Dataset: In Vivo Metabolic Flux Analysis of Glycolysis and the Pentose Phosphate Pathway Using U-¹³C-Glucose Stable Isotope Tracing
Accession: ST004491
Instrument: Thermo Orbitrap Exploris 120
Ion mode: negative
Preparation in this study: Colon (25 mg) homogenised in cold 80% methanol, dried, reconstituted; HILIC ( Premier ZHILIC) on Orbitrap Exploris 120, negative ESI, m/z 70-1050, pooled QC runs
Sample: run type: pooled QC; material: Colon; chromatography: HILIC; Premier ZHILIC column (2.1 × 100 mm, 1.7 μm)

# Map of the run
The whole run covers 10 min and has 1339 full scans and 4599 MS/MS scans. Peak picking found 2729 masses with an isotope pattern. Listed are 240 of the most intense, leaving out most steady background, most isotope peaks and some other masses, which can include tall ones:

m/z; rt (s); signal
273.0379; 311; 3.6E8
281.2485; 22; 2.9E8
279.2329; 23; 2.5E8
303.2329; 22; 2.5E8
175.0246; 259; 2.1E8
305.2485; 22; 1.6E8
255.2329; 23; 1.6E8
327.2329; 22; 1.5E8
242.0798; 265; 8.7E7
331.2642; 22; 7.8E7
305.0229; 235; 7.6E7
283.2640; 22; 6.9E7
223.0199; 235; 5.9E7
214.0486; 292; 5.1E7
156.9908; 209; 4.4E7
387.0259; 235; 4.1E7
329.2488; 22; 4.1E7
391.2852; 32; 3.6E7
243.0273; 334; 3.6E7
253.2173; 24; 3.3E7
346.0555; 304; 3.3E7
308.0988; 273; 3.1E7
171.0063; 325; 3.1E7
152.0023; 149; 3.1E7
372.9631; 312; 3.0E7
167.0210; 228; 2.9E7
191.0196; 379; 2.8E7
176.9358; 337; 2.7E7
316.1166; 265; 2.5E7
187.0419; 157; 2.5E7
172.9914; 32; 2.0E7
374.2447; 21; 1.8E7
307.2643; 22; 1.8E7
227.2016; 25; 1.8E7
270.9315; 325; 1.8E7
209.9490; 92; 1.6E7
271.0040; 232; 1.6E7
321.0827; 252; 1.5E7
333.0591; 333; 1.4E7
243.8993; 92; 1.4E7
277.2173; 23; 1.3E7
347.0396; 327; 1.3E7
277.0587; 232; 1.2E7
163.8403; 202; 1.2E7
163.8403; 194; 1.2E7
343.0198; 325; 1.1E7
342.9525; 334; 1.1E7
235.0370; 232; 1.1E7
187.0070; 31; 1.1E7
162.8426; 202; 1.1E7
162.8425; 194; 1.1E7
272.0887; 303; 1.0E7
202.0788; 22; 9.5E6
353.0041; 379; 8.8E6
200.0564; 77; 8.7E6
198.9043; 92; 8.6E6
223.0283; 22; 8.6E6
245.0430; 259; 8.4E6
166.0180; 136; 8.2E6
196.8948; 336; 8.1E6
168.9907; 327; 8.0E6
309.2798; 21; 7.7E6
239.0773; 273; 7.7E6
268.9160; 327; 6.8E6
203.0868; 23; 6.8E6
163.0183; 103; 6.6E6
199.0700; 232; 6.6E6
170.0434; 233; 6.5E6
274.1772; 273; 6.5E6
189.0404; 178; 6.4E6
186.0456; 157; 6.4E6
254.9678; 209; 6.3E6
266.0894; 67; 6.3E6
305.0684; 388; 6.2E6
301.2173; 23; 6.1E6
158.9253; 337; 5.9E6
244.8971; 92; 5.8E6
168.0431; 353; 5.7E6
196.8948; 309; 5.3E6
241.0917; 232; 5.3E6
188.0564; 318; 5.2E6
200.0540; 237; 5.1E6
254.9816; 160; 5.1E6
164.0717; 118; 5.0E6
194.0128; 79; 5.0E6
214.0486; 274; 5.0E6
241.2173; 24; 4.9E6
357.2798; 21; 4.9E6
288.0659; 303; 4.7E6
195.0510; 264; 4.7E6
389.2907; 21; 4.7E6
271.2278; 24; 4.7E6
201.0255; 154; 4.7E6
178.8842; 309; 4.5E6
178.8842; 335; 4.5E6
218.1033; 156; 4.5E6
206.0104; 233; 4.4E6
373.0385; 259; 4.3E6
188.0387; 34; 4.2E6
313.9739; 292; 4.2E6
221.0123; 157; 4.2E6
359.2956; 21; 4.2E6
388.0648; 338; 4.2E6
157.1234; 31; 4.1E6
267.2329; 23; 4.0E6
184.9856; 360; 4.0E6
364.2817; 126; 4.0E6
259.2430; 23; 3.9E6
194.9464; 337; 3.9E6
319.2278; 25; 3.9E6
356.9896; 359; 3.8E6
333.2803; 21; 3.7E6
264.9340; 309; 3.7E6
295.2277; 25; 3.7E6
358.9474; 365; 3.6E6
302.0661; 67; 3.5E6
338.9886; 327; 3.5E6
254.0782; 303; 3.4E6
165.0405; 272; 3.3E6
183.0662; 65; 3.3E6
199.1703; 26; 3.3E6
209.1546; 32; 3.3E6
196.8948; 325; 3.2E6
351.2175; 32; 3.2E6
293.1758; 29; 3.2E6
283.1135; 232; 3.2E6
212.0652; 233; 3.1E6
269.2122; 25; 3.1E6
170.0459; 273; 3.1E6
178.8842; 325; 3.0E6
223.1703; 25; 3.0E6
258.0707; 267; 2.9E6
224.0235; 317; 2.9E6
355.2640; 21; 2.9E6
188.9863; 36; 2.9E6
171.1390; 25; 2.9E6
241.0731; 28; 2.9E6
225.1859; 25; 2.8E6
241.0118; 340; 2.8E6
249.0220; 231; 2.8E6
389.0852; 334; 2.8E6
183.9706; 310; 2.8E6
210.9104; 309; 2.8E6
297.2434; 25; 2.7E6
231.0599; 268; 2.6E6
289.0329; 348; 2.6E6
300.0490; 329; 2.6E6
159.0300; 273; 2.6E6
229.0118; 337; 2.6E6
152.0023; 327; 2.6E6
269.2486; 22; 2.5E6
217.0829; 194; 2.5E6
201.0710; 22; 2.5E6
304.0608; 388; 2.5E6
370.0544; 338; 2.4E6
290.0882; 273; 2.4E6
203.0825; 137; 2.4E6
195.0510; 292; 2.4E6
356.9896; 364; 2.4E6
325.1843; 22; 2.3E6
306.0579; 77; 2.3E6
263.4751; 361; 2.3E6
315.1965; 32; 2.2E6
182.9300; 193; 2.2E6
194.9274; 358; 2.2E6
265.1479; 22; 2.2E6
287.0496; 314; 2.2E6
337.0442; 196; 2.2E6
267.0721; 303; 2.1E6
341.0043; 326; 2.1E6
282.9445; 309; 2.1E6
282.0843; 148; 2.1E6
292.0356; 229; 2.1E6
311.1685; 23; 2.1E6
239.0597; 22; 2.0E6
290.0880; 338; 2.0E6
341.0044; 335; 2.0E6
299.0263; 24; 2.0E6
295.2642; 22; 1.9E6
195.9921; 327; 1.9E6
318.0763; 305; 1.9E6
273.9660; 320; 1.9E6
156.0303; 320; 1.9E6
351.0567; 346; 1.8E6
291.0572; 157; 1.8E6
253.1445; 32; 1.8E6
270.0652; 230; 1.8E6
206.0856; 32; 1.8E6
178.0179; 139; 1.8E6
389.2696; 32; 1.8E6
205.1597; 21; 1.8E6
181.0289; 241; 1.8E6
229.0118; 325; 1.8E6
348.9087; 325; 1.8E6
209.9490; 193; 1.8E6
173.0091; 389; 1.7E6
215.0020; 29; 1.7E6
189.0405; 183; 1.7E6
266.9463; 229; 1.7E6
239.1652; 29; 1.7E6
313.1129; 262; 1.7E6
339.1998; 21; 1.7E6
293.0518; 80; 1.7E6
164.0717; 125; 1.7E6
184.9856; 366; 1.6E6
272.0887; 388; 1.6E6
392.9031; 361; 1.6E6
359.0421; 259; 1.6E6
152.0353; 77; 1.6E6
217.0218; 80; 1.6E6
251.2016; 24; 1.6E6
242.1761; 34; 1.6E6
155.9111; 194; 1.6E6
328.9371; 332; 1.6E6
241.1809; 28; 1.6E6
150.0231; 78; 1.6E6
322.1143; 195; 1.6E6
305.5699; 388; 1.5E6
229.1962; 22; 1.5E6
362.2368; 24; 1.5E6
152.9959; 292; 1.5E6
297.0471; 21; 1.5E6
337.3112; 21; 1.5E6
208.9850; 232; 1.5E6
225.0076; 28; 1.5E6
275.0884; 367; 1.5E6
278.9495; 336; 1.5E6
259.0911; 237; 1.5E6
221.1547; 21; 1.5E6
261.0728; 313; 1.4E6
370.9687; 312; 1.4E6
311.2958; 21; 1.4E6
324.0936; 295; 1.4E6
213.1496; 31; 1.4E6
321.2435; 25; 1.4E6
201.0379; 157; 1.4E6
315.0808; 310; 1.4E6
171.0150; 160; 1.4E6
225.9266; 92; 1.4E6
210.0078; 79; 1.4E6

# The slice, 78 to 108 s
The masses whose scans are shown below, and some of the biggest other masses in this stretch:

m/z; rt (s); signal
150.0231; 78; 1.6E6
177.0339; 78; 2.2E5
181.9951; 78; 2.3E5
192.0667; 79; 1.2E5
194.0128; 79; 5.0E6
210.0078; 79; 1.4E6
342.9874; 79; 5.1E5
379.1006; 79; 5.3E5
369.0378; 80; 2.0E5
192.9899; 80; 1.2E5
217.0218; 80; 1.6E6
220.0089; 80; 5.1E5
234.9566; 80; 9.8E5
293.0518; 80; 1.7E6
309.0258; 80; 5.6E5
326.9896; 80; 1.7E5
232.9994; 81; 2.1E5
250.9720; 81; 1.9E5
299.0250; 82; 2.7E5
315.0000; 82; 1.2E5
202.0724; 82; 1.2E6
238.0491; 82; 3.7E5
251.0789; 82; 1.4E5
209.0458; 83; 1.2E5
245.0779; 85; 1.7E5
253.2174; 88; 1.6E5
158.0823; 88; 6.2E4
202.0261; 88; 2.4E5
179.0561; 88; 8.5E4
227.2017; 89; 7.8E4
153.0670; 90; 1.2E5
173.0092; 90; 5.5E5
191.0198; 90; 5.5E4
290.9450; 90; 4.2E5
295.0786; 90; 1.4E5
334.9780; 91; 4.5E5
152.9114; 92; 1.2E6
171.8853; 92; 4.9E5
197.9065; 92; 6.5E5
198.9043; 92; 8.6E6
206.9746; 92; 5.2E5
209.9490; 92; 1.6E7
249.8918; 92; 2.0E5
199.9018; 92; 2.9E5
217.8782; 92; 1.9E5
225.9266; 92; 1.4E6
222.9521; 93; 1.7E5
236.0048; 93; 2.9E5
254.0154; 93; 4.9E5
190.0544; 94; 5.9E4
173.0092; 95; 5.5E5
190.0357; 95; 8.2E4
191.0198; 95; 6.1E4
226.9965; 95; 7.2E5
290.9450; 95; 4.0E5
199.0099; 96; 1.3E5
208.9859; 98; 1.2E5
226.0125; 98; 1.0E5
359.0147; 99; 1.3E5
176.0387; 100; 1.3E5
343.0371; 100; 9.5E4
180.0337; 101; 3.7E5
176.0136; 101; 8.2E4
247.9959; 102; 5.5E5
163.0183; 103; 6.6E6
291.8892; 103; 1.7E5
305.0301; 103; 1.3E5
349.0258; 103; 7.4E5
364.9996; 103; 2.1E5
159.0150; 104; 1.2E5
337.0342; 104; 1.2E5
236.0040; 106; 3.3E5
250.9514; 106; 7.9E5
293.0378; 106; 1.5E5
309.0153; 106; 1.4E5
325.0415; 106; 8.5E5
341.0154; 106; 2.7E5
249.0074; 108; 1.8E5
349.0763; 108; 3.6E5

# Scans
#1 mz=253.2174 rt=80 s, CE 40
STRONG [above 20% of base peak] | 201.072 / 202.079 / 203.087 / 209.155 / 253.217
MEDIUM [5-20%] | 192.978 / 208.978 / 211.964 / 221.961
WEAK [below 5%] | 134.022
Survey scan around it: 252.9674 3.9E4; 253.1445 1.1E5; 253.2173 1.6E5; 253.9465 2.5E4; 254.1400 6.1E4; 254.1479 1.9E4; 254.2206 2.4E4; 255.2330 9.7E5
Ion C16H29O2-, likely [M-H]- of C16H30O2; structure open. Much of the strong signal is not assigned to this ion.

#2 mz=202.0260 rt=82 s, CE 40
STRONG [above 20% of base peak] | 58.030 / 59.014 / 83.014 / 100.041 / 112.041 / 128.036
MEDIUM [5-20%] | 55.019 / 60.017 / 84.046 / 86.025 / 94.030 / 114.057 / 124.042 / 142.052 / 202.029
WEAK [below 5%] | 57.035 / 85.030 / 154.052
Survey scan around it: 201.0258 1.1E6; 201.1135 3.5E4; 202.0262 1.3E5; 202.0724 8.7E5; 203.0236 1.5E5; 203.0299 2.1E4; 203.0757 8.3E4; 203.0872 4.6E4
Low-mass fragments fit 112.041 C5H6NO2-, 100.041 C4H6NO2-, 86.025 C3H4NO2-, 84.046 C4H6NO-, 83.014 C4H3O2-, 59.014 C2H3O2-, 58.030 C2H4NO-, 55.019 C3H3O-. Formula: undetermined. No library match. The spectrum may be mixed.

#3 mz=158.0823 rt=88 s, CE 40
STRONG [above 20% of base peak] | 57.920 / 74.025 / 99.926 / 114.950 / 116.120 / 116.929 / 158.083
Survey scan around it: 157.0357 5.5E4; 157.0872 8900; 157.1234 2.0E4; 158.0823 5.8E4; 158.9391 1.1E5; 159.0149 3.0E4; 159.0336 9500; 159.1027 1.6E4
Best ion formula, uncertain: C7H12NO3-.

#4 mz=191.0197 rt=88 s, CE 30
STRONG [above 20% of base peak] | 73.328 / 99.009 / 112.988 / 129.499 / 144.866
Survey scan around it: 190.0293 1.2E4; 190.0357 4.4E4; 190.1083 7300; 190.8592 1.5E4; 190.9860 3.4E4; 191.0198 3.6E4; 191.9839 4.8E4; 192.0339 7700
Composition C6H7O7-; not identified further. Much of the strong signal is not assigned to this ion. The spectrum may be mixed.

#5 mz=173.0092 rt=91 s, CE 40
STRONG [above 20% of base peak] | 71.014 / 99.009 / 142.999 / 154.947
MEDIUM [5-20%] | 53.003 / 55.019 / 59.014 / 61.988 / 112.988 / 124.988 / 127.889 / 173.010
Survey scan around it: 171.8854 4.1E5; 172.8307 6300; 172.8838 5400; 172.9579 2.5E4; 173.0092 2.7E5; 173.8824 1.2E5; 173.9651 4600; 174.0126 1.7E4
Composition C6H5O6-; not identified further. Estimated probability 1.00. Class: Lactones.
Peaks: m/z 173.010 C6H5O6- precursor; m/z 142.999 C5H3O5-; m/z 112.988 C4HO4-; m/z 99.009 C4H3O3-; m/z 71.014 C3H3O2-; m/z 59.014 C2H3O2-; m/z 55.019 C3H3O-; m/z 53.003 C3HO-

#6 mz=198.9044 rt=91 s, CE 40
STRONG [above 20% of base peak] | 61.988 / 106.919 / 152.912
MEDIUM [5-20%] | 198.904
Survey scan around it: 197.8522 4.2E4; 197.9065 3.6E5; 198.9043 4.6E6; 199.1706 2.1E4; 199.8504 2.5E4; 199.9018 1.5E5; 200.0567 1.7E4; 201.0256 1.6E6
Reads as inorganic or metal-containing ion. Estimated probability 0.80.

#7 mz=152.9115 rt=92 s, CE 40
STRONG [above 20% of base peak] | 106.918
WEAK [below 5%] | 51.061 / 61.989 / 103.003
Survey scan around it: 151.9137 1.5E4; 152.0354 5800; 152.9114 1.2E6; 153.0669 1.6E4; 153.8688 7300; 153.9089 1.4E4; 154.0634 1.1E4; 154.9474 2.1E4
Reads as inorganic or metal-containing ion. Estimated probability 0.65.

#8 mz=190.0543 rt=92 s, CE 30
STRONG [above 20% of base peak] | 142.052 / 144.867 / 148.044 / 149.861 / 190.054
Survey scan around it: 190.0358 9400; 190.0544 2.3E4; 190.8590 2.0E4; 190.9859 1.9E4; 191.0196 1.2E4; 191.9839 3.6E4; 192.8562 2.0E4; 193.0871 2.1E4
Composition C7H12NO3S-; not identified further. Estimated probability 1.00. Class: Carboxylic acids and derivatives.
Peaks: m/z 190.054 C7H12NO3S- precursor; m/z 148.044 C5H10NO2S-; m/z 142.052 C6H8NO3-

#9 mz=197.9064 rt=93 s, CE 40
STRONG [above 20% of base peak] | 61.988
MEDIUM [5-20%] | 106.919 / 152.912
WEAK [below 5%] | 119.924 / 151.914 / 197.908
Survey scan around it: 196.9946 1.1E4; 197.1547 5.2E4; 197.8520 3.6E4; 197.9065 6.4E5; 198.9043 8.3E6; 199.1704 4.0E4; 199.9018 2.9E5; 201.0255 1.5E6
Reads as inorganic or metal-containing ion. Estimated probability 0.80.

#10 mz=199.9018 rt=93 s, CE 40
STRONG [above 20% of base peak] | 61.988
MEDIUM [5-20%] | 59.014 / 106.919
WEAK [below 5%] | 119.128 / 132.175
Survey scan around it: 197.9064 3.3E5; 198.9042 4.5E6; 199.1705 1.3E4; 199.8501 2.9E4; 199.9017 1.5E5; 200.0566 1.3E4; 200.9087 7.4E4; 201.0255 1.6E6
Reads as inorganic or metal-containing ion. A better scan would help confirm this. Estimated probability 0.78.

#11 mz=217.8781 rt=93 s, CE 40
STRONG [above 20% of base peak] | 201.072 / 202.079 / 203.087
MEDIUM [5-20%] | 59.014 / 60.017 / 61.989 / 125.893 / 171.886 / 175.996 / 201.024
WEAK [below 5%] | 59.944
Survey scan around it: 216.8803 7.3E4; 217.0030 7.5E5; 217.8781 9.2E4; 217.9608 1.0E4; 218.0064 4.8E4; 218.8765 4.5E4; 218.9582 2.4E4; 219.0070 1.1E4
Reads as inorganic or metal-containing ion. A better scan would help confirm this. Estimated probability 0.72.

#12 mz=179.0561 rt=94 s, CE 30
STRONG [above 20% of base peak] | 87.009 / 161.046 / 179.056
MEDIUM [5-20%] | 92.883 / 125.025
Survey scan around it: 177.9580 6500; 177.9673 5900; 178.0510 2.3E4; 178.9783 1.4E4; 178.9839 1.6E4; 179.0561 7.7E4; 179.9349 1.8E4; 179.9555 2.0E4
Composition C6H11O6-; not identified further. Estimated probability 1.00.
Peaks: m/z 179.056 C6H11O6- precursor; m/z 161.046 C6H9O5-; m/z 125.025 C6H5O3-; m/z 87.009 C3H3O3-

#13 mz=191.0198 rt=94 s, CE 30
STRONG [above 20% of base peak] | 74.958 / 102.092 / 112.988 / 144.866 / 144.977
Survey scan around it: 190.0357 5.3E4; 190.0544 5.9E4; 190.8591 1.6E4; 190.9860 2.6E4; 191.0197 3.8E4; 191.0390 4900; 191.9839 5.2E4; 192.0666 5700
Composition C6H7O7-; not identified further. Much of the strong signal is not assigned to this ion. The spectrum may be mixed.

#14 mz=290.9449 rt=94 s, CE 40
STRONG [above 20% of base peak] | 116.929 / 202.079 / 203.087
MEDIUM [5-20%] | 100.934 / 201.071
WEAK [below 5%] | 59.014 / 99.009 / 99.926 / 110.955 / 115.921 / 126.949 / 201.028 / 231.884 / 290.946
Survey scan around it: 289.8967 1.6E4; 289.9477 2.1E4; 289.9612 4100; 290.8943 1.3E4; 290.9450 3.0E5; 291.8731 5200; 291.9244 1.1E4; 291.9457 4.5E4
Reads as metal adduct ion. Estimated probability 0.56.

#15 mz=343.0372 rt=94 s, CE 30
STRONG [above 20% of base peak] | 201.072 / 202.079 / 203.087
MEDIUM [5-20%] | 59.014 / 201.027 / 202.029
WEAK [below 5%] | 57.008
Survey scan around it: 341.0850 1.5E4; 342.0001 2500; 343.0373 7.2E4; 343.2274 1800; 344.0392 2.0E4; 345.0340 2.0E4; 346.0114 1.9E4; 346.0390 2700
Low-mass fragments fit 59.014 C2H3O2-. Ranked ion formulas (unconfirmed): C17H12O6P- 0.22; C18H12ClO5- 0.11. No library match.

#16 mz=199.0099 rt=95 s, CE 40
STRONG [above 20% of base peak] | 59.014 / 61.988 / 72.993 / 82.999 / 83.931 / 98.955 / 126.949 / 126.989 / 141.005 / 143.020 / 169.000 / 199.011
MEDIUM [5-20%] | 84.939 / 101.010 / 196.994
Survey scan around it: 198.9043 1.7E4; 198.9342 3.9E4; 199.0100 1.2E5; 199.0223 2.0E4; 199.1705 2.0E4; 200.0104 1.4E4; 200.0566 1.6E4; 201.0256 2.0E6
Mass differences fit CH2O to 169.000. Formula: undetermined. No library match.

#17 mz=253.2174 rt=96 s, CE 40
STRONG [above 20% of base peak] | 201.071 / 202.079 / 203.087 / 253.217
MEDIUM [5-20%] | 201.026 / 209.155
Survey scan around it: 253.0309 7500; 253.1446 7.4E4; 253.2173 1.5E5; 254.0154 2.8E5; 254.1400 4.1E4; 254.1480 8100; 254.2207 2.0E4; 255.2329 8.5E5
Ion C16H29O2-, likely [M-H]- of C16H30O2; structure open. Much of the strong signal is not assigned to this ion.

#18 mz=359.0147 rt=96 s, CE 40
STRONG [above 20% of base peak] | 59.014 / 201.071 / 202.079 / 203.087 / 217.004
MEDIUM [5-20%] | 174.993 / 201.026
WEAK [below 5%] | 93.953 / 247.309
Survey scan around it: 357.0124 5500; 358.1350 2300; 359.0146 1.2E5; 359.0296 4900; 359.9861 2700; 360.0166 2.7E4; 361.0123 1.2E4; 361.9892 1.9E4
Low-mass fragments fit 59.014 C2H3O2-. Ranked ion formulas (unconfirmed): C18H12ClO4S- 0.16. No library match.

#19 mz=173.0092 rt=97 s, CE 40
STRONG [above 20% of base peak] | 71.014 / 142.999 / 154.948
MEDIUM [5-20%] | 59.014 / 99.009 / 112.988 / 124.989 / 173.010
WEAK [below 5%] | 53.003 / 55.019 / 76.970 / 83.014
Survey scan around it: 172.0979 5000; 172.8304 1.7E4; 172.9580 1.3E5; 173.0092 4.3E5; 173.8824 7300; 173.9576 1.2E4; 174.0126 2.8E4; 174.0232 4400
[M-H]- of Dehydroascorbic acid (C6H6O6); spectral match. O=C1OC(C(O)CO)C(=O)C1=O. Belongs to Lactones.
Peaks: m/z 173.010 C6H5O6- precursor; m/z 142.999 C5H3O5-; m/z 112.988 C4HO4-; m/z 99.009 C4H3O3-; m/z 83.014 C4H3O2-; m/z 71.014 C3H3O2-; m/z 59.014 C2H3O2- acetate or sugar cross-ring ion; m/z 55.019 C3H3O-; m/z 53.003 C3HO-

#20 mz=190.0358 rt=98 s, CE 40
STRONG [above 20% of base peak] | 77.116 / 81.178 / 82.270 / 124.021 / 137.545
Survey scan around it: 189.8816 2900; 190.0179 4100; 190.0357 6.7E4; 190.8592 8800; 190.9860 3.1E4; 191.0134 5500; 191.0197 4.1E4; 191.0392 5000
Best ion formula, uncertain: C6H8NO6-. A better scan would help confirm this. Much of the strong signal is not assigned to this ion.

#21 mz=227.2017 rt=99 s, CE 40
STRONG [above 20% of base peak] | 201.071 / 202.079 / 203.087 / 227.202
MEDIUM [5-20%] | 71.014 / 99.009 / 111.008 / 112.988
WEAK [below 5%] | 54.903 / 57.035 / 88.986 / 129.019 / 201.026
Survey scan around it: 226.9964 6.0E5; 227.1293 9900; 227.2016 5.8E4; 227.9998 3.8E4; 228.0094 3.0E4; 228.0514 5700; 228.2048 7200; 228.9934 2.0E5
Composition C14H27O2-; not identified further. Much of the strong signal is not assigned to this ion. The spectrum may be mixed.

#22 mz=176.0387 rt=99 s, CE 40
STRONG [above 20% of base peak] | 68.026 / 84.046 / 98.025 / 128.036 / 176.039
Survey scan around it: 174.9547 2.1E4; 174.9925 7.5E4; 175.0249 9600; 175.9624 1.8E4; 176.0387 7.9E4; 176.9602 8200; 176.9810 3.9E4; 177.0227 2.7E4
[M-H]- of C6H11NO3S, probably N-formyl-l-methionine, CSCCC(NC=O)C(=O)O. Estimated probability 0.74. Class: Carboxylic acids and derivatives.
Peaks: m/z 176.039 C6H10NO3S- precursor; m/z 128.036 C5H6NO3-; m/z 98.025 C4H4NO2-; m/z 84.046 C4H6NO-
Structure candidates for C6H11NO3S [M-H]-, most likely first: N-formyl-l-methionine, CSCCC(NC=O)C(=O)O, p=74%; something else, p=26%

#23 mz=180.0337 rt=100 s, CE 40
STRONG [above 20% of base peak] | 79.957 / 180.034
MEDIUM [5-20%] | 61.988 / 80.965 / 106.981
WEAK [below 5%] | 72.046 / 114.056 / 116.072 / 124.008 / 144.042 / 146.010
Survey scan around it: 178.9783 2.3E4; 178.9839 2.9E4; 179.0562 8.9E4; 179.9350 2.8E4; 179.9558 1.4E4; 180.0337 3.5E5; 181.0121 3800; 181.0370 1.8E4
Reads as inorganic or metal-containing ion. Estimated probability 0.80.

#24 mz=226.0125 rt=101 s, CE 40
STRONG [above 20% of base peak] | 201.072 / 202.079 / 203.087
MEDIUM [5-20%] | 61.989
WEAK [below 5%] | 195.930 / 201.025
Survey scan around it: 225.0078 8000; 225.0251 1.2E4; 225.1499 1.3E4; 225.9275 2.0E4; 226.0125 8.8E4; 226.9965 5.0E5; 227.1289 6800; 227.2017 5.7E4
Best ion formula, uncertain: C6H9ClNO6-. Another ion of the same compound would help confirm this. Much of the strong signal is not assigned to this ion.

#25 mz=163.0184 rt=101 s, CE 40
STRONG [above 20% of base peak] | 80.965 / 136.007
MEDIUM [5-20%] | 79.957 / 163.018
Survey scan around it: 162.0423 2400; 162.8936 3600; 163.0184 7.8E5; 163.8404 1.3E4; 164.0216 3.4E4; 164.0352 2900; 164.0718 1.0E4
Ion C4H7N2O3S-, likely [M-H]- of C4H8N2O3S; structure open. Estimated probability 0.85.
Peaks: m/z 163.018 C4H7N2O3S- precursor; m/z 136.007 C3H6NO3S-; m/z 80.965 HO3S-

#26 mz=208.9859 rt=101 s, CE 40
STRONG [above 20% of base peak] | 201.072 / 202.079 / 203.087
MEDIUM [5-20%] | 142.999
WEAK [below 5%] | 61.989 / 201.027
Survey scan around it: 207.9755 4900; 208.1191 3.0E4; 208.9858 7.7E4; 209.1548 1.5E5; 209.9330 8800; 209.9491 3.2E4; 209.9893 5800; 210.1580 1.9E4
Composition C6H6ClO6-; not identified further. Another ion of the same compound would help confirm this. Much of the strong signal is not assigned to this ion. The spectrum may be mixed.

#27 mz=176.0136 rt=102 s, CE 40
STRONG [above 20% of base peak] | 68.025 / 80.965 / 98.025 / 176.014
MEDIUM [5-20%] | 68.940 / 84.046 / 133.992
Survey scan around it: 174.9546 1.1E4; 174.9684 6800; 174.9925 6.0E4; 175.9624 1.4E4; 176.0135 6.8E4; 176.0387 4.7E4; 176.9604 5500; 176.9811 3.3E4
Ion C4H6N3O3S-, likely [M-H]- of C4H7N3O3S; structure open. Estimated probability 0.90.
Peaks: m/z 176.014 C4H6N3O3S- precursor; m/z 133.992 C3H4NO3S-; m/z 98.025 C4H4NO2-; m/z 84.046 C4H6NO-; m/z 80.965 HO3S-
Structure candidates for C4H7N3O3S [M-H]-, most likely first: O=S(=O)(O)CCn1ccnn1 (in silico), p=16%; 2-(1,2,4-triazol-4-yl)ethanesulfonic acid, O=S(=O)(O)CCn1cnnc1, p=4%; something else, p=80%

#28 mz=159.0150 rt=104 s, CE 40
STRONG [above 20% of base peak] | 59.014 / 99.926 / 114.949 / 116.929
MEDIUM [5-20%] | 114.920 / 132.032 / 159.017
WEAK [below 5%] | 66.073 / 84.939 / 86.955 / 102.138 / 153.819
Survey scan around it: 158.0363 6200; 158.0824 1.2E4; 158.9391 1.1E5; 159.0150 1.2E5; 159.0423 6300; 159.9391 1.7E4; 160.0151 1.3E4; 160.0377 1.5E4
Reads as inorganic or metal-containing ion. Estimated probability 0.65. The spectrum may be mixed.

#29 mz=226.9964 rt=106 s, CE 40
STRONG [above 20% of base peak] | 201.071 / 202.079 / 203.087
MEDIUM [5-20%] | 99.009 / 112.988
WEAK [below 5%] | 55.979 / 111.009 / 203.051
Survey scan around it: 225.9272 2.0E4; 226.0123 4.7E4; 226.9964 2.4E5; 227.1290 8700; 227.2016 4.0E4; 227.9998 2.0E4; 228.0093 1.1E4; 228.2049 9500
Best ion formula, uncertain: C6H8ClO7-. Another ion of the same compound would help confirm this. Much of the strong signal is not assigned to this ion.

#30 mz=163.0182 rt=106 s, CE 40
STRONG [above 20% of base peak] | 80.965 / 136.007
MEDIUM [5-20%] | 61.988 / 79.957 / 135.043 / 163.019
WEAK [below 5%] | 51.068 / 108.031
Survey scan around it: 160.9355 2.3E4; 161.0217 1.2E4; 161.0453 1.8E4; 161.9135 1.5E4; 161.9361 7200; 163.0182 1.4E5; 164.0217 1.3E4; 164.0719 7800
Composition C4H7N2O3S-; not identified further. Estimated probability 0.99.
Peaks: m/z 163.019 C4H7N2O3S- precursor; m/z 136.007 C3H6NO3S-; m/z 80.965 HO3S-

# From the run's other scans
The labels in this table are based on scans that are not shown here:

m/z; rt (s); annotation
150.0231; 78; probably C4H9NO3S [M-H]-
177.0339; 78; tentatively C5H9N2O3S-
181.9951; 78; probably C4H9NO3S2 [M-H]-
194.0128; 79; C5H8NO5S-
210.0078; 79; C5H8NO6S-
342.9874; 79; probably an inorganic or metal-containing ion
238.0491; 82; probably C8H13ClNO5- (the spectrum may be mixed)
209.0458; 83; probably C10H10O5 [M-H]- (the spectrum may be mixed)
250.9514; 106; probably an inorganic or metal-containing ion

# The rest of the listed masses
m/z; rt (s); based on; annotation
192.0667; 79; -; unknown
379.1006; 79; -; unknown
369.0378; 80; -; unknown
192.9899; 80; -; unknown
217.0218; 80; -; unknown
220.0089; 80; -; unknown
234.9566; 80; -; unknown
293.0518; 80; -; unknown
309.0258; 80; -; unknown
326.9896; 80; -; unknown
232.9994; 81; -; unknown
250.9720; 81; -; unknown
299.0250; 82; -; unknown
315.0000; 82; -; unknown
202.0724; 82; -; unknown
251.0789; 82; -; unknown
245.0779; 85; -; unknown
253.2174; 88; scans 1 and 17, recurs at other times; probably C16H30O2 [M-H]- (the spectrum may be mixed) (perhaps background, or a peak's tail)
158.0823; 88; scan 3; tentatively C7H12NO3-
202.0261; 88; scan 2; unknown
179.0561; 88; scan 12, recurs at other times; C6H11O6- (perhaps background, or a peak's tail)
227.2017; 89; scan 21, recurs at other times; probably C14H27O2- (the spectrum may be mixed) (perhaps background, or a peak's tail)
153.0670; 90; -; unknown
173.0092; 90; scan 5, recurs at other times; C6H5O6- (perhaps background, or a peak's tail)
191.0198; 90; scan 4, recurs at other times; probably C6H7O7- (the spectrum may be mixed) (perhaps background, or a peak's tail)
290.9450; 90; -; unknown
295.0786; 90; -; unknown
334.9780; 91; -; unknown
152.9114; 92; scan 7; probably an inorganic or metal-containing ion
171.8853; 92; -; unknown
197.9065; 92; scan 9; probably an inorganic or metal-containing ion
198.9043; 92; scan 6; probably an inorganic or metal-containing ion
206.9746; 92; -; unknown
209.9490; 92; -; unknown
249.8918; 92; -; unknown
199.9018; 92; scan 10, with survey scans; probably an isotope peak of 197.9065
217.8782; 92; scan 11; probably an inorganic or metal-containing ion
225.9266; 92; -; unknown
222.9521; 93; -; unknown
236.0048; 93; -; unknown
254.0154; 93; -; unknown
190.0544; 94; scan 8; C7H12NO3S-
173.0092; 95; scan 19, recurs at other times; putatively Dehydroascorbic acid, C6H6O6 [M-H]- (perhaps background, or a peak's tail)
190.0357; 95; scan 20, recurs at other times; tentatively C6H8NO6- (the spectrum may be mixed) (perhaps background, or a peak's tail)
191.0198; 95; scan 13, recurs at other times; probably C6H7O7- (the spectrum may be mixed) (perhaps background, or a peak's tail)
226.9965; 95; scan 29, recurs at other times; tentatively C6H8ClO7- (the spectrum may be mixed) (perhaps background, or a peak's tail)
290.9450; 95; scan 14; probably a metal adduct ion
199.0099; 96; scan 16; unknown
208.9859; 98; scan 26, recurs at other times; probably C6H6ClO6- (the spectrum may be mixed) (perhaps background, or a peak's tail)
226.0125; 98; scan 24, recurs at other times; tentatively C6H9ClNO6- (the spectrum may be mixed) (perhaps background, or a peak's tail)
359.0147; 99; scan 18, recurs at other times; unknown (perhaps background, or a peak's tail)
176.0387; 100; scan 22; likely N-formyl-l-methionine, C6H11NO3S [M-H]-
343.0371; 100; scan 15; unknown
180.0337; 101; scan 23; probably an inorganic or metal-containing ion
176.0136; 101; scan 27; probably C4H7N3O3S [M-H]-
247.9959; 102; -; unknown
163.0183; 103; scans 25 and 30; probably C4H8N2O3S [M-H]-
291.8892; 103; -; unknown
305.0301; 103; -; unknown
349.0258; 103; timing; probably [2M+Na-2H]- of the molecule that gives 163.0183 (C4H8N2O3S)
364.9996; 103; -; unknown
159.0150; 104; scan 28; probably an inorganic or metal-containing ion
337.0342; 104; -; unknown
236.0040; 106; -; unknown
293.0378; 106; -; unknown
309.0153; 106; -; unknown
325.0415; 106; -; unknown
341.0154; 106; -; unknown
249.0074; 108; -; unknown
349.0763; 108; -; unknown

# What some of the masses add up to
- At 103 s, 2 masses probably come from one molecule, C4H8N2O3S: 163.0183 [M-H]- and 349.0258 [2M+Na-2H]-.